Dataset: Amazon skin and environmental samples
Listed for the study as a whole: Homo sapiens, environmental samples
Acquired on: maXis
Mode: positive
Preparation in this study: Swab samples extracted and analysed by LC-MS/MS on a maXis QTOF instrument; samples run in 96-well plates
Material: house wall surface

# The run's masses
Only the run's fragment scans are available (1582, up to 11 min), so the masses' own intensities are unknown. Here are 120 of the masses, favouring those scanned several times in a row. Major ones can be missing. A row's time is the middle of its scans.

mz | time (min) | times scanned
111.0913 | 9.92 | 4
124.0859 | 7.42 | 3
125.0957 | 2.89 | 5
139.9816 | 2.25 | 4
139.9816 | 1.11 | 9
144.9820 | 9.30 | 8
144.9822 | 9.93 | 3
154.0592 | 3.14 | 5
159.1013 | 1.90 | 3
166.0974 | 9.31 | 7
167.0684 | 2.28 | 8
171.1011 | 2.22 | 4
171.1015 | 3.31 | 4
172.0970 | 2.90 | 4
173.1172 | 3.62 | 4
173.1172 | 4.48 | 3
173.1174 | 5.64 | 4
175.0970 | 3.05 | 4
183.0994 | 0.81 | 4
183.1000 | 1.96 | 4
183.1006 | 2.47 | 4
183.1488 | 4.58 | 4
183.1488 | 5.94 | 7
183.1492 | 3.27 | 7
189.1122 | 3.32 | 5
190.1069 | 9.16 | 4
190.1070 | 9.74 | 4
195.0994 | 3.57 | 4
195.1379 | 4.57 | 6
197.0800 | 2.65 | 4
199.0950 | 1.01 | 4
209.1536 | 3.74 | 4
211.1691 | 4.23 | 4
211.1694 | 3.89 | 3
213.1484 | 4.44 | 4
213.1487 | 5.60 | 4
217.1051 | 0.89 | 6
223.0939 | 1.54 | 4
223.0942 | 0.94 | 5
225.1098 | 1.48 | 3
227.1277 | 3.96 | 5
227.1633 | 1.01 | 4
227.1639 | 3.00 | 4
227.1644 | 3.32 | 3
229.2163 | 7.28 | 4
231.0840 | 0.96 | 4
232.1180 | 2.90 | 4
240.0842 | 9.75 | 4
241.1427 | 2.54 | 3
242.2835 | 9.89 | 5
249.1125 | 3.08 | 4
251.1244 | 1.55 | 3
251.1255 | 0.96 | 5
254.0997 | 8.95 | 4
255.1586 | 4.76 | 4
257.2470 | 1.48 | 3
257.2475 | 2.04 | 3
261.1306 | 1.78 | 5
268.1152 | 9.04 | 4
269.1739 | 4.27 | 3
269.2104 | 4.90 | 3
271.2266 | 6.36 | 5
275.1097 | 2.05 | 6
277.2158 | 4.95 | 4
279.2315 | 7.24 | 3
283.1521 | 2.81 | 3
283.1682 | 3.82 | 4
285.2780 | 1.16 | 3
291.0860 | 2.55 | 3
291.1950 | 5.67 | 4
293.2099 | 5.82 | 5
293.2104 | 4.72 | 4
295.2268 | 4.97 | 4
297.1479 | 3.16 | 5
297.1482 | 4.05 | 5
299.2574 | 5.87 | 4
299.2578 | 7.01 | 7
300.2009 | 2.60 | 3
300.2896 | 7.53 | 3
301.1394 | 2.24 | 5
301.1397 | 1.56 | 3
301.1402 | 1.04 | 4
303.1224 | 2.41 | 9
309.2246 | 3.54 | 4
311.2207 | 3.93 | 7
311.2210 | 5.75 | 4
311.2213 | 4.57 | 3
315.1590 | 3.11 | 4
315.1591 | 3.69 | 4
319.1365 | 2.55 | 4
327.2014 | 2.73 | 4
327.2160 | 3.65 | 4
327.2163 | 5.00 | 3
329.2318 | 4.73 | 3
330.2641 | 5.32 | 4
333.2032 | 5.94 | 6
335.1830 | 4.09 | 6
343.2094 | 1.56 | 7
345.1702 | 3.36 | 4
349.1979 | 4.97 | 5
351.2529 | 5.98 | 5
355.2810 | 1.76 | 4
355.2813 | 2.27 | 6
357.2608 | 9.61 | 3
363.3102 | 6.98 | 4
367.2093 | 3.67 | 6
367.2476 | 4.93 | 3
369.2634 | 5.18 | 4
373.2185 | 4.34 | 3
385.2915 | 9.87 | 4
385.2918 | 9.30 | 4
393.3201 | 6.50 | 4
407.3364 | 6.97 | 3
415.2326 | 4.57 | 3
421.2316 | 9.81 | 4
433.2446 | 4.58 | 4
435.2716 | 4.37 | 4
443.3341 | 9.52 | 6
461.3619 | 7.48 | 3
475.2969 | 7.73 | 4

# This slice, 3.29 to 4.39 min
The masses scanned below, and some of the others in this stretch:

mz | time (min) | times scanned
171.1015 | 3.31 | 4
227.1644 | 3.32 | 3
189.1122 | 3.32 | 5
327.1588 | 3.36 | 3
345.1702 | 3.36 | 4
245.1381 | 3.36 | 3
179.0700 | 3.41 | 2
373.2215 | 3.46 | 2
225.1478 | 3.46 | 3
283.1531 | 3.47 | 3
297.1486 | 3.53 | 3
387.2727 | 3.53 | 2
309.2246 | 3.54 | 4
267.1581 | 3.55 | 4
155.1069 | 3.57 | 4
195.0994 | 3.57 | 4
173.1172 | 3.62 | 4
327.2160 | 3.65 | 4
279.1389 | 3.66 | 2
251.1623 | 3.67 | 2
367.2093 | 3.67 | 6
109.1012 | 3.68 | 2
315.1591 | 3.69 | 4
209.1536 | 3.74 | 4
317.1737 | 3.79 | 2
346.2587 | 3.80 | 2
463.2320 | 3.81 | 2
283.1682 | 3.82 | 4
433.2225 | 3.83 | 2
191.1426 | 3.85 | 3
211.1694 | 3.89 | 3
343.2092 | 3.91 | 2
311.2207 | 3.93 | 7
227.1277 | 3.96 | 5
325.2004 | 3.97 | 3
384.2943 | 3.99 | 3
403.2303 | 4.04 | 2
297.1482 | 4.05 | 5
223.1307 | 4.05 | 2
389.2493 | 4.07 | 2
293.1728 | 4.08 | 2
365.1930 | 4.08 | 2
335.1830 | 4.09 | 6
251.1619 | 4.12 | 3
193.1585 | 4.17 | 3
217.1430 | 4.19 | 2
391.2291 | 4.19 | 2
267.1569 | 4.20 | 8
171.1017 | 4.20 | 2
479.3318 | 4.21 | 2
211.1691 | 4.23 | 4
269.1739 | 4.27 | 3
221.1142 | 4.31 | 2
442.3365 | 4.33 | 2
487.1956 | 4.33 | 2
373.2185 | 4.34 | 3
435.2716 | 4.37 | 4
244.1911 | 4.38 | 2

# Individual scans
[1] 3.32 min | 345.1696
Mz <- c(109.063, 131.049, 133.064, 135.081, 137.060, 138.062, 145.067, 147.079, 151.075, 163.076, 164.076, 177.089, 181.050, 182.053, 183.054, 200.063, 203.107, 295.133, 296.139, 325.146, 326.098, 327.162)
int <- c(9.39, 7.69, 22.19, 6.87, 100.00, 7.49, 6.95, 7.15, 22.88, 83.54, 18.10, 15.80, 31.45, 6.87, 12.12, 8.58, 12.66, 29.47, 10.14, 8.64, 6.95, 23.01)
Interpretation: [M+H-H2O]+ of C20H26O6; best candidate, uncertain: Secoisolariciresinol, COc1cc(CC(CO)C(CO)Cc2ccc(O)c(OC)c2)ccc1O. Estimated probability 0.57.
Fragment ions: m/z 131.049 C9H7O+; m/z 133.064 C9H9O+; m/z 135.081 C9H11O+; m/z 137.060 C8H9O2+; m/z 151.075 C9H11O2+ (C11H14O3 lost); m/z 163.076 C10H11O2+ (C10H14O3 lost); m/z 181.050 C9H9O4+ (C11H16O lost); m/z 203.107 C13H15O2+ (C7H10O3 lost); m/z 295.133 C19H19O3+
Ranked candidates: Secoisolariciresinol, COc1cc(CC(CO)C(CO)Cc2ccc(O)c(OC)c2)ccc1O as [M+H-H2O]+ (0.57); 3,4-Divanillyltetrahydrofuran, COc1cc(CC2COCC2Cc2ccc(O)c(OC)c2)ccc1O as [M+H]+ (0.20); not listed (0.23)

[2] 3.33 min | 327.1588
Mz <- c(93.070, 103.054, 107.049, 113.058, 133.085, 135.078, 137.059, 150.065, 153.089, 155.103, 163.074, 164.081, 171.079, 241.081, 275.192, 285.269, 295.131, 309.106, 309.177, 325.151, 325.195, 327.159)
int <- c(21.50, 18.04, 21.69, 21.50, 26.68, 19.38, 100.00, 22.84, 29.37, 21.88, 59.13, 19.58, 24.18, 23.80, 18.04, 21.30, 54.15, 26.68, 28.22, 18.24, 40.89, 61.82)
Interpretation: C20H23O4+; most likely C20H22O4 as [M+H]+. No structure assigned. Much of the strong signal is not assigned to this ion.

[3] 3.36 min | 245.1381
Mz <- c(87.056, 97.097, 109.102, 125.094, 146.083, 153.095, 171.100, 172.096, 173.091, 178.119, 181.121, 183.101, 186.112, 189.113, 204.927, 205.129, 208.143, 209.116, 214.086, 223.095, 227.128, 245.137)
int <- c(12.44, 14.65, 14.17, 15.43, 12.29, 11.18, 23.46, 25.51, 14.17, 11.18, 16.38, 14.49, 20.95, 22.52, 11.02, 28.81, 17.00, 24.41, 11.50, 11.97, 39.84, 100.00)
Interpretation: Ion formula probably C12H21O5+.

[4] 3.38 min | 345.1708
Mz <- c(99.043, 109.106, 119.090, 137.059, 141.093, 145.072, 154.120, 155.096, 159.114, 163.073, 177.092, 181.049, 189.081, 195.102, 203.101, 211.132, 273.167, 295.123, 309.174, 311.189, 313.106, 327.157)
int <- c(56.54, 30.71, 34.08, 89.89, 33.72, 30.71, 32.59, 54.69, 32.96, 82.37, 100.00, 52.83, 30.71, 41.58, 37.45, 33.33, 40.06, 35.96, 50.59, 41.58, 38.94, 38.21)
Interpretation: C20H25O5+; most likely C20H24O5 as [M+H]+. No structure assigned.

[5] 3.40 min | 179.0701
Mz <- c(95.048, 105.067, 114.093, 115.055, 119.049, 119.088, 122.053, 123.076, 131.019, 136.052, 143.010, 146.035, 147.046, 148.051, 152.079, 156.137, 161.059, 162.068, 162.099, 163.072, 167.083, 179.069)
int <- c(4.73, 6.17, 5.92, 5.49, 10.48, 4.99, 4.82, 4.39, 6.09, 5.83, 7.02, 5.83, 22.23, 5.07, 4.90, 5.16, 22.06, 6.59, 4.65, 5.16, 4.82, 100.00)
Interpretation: Neutral losses: H2O to 161.059, C2H4O2 to 119.049. Small ions: 115.055 C9H7+. Formula: undetermined. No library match.

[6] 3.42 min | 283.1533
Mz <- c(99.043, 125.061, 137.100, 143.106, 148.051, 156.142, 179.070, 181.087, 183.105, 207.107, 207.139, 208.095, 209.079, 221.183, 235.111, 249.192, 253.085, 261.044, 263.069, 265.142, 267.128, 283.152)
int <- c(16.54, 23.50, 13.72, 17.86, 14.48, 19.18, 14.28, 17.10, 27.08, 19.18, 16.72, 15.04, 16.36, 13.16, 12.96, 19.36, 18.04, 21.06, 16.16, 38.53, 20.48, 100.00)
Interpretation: Ion formula probably C15H23O5+. This scan alone may not settle the call. Much of the strong signal is not assigned to this ion.

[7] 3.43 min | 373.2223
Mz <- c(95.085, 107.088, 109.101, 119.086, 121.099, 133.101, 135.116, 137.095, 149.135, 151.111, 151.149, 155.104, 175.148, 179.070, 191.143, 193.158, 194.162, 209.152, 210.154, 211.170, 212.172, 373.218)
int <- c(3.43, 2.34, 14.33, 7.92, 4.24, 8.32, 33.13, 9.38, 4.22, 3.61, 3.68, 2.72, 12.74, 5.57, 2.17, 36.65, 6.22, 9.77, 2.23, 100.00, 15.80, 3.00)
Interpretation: [M+H]+ of C19H32O7; a weak lead is CC1=C(CCC(C)OC2OC(CO)C(O)C(O)C2O)C(C)(C)CC(=O)C1 or something close to it. Estimated probability 0.55.
Fragment ions: m/z 109.101 C8H13+; m/z 119.086 C9H11+; m/z 133.101 C10H13+; m/z 135.116 C10H15+; m/z 175.148 C13H19+ (C6H14O7 lost); m/z 179.070 C10H11O3+; m/z 193.158 C13H21O+ (C6H12O6 lost); m/z 209.152 C13H21O2+ (C6H12O5 lost); m/z 211.170 C13H23O2+ (C6H10O5 lost); m/z 373.218 precursor

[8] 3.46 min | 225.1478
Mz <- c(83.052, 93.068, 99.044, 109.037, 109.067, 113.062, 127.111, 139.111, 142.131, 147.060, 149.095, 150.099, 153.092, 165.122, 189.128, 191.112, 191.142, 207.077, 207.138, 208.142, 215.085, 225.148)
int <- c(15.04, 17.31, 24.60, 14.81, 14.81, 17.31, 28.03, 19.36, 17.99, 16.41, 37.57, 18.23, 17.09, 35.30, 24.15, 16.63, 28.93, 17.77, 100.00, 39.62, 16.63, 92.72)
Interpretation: Ion formula probably C13H21O3+.

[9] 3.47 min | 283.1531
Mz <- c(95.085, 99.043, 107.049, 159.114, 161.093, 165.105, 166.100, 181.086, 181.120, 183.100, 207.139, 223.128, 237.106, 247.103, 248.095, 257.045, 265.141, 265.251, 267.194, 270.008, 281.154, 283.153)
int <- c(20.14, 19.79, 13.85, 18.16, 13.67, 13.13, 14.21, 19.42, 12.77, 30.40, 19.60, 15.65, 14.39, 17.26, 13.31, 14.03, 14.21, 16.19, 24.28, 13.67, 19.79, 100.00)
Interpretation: Ion formula probably C15H23O5+. This scan alone may not settle the call. Much of the strong signal is not assigned to this ion.

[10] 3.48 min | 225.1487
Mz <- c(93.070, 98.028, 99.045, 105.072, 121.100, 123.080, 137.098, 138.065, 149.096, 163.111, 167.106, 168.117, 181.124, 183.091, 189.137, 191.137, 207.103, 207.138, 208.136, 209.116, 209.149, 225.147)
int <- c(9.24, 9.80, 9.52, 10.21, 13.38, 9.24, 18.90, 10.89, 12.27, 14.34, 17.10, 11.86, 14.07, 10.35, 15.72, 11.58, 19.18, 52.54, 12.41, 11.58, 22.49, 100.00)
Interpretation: Neutral losses: H2O to 207.138. Small ions: 93.070 C7H9+. Formula: undetermined. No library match.

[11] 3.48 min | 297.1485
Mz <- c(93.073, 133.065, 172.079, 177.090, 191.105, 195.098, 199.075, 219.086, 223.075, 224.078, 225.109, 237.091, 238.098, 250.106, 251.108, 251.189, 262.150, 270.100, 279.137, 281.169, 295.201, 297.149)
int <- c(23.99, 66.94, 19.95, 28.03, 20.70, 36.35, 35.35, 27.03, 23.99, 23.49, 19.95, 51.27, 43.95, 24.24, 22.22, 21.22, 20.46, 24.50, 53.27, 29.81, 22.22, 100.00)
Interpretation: Composition C19H21O3+; not identified further.

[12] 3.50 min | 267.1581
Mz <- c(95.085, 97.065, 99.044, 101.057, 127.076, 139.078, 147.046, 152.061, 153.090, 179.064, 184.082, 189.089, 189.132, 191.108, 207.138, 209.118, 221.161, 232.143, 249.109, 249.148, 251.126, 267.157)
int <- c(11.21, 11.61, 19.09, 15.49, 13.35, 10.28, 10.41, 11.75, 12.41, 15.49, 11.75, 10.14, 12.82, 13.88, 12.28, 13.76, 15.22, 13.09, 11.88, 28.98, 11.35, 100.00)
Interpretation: Ion formula probably C15H23O4+.

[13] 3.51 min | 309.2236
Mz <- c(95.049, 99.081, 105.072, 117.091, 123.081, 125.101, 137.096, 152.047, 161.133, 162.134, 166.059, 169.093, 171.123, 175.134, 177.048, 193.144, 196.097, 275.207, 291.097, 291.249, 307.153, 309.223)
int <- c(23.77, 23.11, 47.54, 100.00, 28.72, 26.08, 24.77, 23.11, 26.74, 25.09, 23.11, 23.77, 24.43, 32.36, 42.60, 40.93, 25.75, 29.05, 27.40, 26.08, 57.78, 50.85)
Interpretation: Small ions: 161.133 C12H17+, 123.081 C8H11O+. Formula: undetermined. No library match.

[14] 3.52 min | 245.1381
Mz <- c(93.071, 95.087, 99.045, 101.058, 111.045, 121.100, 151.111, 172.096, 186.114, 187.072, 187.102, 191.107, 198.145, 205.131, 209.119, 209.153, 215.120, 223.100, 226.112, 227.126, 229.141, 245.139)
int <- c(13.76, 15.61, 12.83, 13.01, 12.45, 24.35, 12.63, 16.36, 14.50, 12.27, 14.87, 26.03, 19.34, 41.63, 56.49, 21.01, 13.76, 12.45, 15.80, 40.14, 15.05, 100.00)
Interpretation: Ion formula probably C12H21O5+.

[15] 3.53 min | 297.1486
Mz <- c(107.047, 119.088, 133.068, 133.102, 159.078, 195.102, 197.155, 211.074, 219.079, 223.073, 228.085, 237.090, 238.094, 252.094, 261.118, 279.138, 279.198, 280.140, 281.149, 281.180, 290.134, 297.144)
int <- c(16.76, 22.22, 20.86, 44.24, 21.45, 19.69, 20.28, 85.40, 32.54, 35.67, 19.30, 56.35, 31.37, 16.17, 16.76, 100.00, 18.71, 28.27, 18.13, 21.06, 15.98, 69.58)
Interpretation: Neutral losses: H2O to 279.138. Small ions: 133.102 C10H13+. Formula: undetermined. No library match.

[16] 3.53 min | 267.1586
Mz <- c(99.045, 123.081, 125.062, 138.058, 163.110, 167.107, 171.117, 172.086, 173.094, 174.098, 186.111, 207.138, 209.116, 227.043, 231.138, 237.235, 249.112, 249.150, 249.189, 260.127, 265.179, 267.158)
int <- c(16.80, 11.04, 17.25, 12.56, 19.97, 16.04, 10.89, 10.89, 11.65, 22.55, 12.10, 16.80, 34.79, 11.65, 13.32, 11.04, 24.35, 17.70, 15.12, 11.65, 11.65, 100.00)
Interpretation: Ion formula probably C15H23O4+.

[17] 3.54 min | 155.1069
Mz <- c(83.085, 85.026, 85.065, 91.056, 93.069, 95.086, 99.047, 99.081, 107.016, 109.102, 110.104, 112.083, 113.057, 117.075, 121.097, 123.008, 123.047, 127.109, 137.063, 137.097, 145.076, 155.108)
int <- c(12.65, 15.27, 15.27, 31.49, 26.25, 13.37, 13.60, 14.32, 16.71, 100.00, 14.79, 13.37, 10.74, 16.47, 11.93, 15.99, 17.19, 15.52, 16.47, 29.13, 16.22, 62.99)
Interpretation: Composition C9H15O2+; not identified further.

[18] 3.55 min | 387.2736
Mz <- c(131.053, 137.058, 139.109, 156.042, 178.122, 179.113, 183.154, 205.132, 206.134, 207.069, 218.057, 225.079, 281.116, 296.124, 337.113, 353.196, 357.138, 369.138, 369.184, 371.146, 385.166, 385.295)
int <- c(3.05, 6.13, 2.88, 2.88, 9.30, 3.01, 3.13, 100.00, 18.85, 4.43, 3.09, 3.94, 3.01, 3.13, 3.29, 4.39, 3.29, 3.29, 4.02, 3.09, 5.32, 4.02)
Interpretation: Composition C20H36N4NaO2+; not identified further. This scan alone may not settle the call. Estimated probability 0.96.
Fragment ions: m/z 178.122 C11H16NO+; m/z 205.132 C10H18N2NaO+ (C10H18N2O lost)

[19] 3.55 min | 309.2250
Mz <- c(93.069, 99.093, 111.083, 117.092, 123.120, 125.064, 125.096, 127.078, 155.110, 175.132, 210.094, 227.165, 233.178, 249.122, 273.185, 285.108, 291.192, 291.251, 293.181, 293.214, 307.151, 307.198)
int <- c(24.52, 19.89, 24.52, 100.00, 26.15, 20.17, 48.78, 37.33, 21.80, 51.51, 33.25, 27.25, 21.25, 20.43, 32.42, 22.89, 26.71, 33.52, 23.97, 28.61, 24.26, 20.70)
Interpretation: Small ions: 125.096 C8H13O+, 99.093 C5H11N2+, 93.069 C7H9+. Formula: undetermined. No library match.

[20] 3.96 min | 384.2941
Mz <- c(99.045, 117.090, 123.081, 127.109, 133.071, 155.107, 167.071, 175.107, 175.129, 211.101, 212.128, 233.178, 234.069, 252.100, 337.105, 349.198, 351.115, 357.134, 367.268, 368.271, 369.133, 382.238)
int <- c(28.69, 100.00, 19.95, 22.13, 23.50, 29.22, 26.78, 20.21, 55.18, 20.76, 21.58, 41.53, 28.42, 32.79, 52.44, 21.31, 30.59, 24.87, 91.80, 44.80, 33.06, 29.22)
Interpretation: Neutral losses: NH3 to 367.268. Small ions: 123.081 C8H11O+. Formula: undetermined. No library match.

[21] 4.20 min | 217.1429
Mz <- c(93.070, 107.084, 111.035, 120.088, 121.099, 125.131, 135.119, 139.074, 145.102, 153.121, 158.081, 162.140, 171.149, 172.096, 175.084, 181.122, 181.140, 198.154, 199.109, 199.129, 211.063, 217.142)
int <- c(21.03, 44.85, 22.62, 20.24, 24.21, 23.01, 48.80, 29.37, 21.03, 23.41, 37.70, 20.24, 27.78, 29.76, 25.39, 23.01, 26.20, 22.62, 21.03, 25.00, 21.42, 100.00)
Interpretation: Composition C11H21O4+; not identified further. This scan alone may not settle the call. Much of the strong signal is not assigned to this ion.

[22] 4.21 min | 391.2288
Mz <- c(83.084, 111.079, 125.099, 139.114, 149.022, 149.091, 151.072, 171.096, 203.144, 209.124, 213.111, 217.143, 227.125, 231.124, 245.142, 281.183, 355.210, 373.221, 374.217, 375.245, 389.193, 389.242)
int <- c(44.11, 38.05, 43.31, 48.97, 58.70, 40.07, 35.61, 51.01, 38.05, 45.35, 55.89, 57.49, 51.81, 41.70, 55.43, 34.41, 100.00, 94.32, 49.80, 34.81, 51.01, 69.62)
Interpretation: [M+H]+ of C20H32F2O5; best candidate, uncertain: Lubiprostone, CCCCC(F)(F)C1(O)CCC2C(CC(=O)C2CCCCCCC(=O)O)O1.

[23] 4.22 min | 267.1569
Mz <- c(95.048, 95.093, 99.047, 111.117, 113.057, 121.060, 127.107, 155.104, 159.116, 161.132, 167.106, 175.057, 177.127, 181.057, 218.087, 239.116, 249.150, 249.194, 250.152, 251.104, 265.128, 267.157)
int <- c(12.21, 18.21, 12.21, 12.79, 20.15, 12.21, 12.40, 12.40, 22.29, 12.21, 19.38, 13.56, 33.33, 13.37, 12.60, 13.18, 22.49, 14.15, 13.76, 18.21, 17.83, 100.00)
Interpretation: Ion formula probably C13H24NaO4+.

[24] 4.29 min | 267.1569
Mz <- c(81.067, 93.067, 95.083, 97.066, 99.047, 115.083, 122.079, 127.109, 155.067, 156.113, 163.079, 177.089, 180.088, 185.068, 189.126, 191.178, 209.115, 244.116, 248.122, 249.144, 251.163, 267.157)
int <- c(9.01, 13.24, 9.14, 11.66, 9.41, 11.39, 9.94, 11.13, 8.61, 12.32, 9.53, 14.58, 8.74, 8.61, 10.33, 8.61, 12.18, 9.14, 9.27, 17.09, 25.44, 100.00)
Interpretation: Ion formula probably C13H24NaO4+. This scan alone may not settle the call.

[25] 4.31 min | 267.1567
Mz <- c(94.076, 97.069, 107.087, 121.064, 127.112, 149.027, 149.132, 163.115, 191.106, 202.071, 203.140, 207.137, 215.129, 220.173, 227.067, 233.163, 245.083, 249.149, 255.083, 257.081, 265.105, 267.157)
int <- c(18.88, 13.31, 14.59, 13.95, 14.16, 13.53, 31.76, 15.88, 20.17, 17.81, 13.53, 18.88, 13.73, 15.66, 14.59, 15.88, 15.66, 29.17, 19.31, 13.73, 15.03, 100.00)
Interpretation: Ion formula probably C13H24NaO4+.

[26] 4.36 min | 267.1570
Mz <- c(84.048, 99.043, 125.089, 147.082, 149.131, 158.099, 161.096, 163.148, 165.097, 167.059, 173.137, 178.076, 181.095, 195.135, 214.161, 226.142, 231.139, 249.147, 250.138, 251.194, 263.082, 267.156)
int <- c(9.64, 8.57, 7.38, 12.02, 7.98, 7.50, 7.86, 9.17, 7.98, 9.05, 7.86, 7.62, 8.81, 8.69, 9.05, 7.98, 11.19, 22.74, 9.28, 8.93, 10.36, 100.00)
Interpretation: Ion formula probably C13H24NaO4+. This scan alone may not settle the call.

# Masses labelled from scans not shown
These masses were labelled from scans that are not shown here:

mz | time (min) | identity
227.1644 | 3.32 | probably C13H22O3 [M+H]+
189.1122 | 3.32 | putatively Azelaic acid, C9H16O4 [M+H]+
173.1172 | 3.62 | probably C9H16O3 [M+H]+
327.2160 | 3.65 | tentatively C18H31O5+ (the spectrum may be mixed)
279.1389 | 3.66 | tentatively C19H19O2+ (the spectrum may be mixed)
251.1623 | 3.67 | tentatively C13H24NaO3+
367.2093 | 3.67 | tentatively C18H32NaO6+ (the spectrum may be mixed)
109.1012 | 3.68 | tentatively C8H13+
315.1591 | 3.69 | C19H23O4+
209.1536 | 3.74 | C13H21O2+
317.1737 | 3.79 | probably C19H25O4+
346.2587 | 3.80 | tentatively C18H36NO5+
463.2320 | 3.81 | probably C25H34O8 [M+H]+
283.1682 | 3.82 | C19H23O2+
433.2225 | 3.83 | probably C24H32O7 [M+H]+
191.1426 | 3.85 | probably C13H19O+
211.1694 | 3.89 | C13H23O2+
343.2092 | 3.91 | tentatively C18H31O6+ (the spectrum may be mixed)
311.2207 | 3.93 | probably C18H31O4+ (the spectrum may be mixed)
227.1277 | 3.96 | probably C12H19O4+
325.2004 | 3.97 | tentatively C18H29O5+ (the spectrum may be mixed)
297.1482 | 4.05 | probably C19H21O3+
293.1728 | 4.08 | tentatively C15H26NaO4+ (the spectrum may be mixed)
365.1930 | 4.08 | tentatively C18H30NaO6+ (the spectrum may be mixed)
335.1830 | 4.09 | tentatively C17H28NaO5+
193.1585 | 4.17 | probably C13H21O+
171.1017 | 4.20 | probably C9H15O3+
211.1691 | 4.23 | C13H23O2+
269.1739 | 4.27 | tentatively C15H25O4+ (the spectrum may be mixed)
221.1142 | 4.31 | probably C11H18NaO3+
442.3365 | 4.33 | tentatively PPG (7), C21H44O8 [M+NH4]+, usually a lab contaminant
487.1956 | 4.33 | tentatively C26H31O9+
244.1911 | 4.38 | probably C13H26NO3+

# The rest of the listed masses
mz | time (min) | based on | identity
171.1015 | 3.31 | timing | probably [M+H-H2O]+ of the molecule that gives 189.1122 (putatively Azelaic acid)
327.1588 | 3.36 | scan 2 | probably C20H22O4 [M+H]+ (the spectrum may be mixed)
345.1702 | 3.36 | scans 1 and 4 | tentatively Secoisolariciresinol, C20H26O6 [M+H-H2O]+
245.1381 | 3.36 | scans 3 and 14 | tentatively C12H21O5+
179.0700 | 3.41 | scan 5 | unlabelled
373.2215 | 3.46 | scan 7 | tentatively CC1=C(CCC(C)OC2OC(CO)C(O)C(O)C2O)C(C)(C)CC(=O)C1 or an isomer, C19H32O7 [M+H]+
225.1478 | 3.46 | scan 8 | tentatively C13H21O3+
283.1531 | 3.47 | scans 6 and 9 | tentatively C15H23O5+ (the spectrum may be mixed)
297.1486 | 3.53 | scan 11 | probably C19H21O3+
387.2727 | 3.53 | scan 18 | probably C20H36N4NaO2+
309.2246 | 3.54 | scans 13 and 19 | unlabelled
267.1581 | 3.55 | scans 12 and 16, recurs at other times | tentatively C15H23O4+ (perhaps background, or a peak's tail)
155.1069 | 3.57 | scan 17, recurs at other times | probably C9H15O2+ (perhaps background, or a peak's tail)
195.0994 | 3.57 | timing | probably [M+Na]+ of the molecule that gives 173.1172 (C9H16O3)
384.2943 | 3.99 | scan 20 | unlabelled
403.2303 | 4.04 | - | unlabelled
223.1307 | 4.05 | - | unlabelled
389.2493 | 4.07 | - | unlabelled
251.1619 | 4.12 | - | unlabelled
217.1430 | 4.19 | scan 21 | probably C11H21O4+ (the spectrum may be mixed)
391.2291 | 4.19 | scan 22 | tentatively Lubiprostone, C20H32F2O5 [M+H]+
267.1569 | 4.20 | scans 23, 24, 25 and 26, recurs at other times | tentatively C13H24NaO4+ (perhaps background, or a peak's tail)
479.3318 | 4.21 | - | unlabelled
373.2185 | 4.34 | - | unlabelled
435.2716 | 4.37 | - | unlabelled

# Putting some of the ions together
- At 3.32 min, 2 masses probably come from one molecule, putatively Azelaic acid (C9H16O4): 189.1122 [M+H]+ and 171.1015 [M+H-H2O]+.
- At 3.62 min, 2 masses probably come from one molecule, C9H16O3: 173.1172 [M+H]+ and 195.0994 [M+Na]+.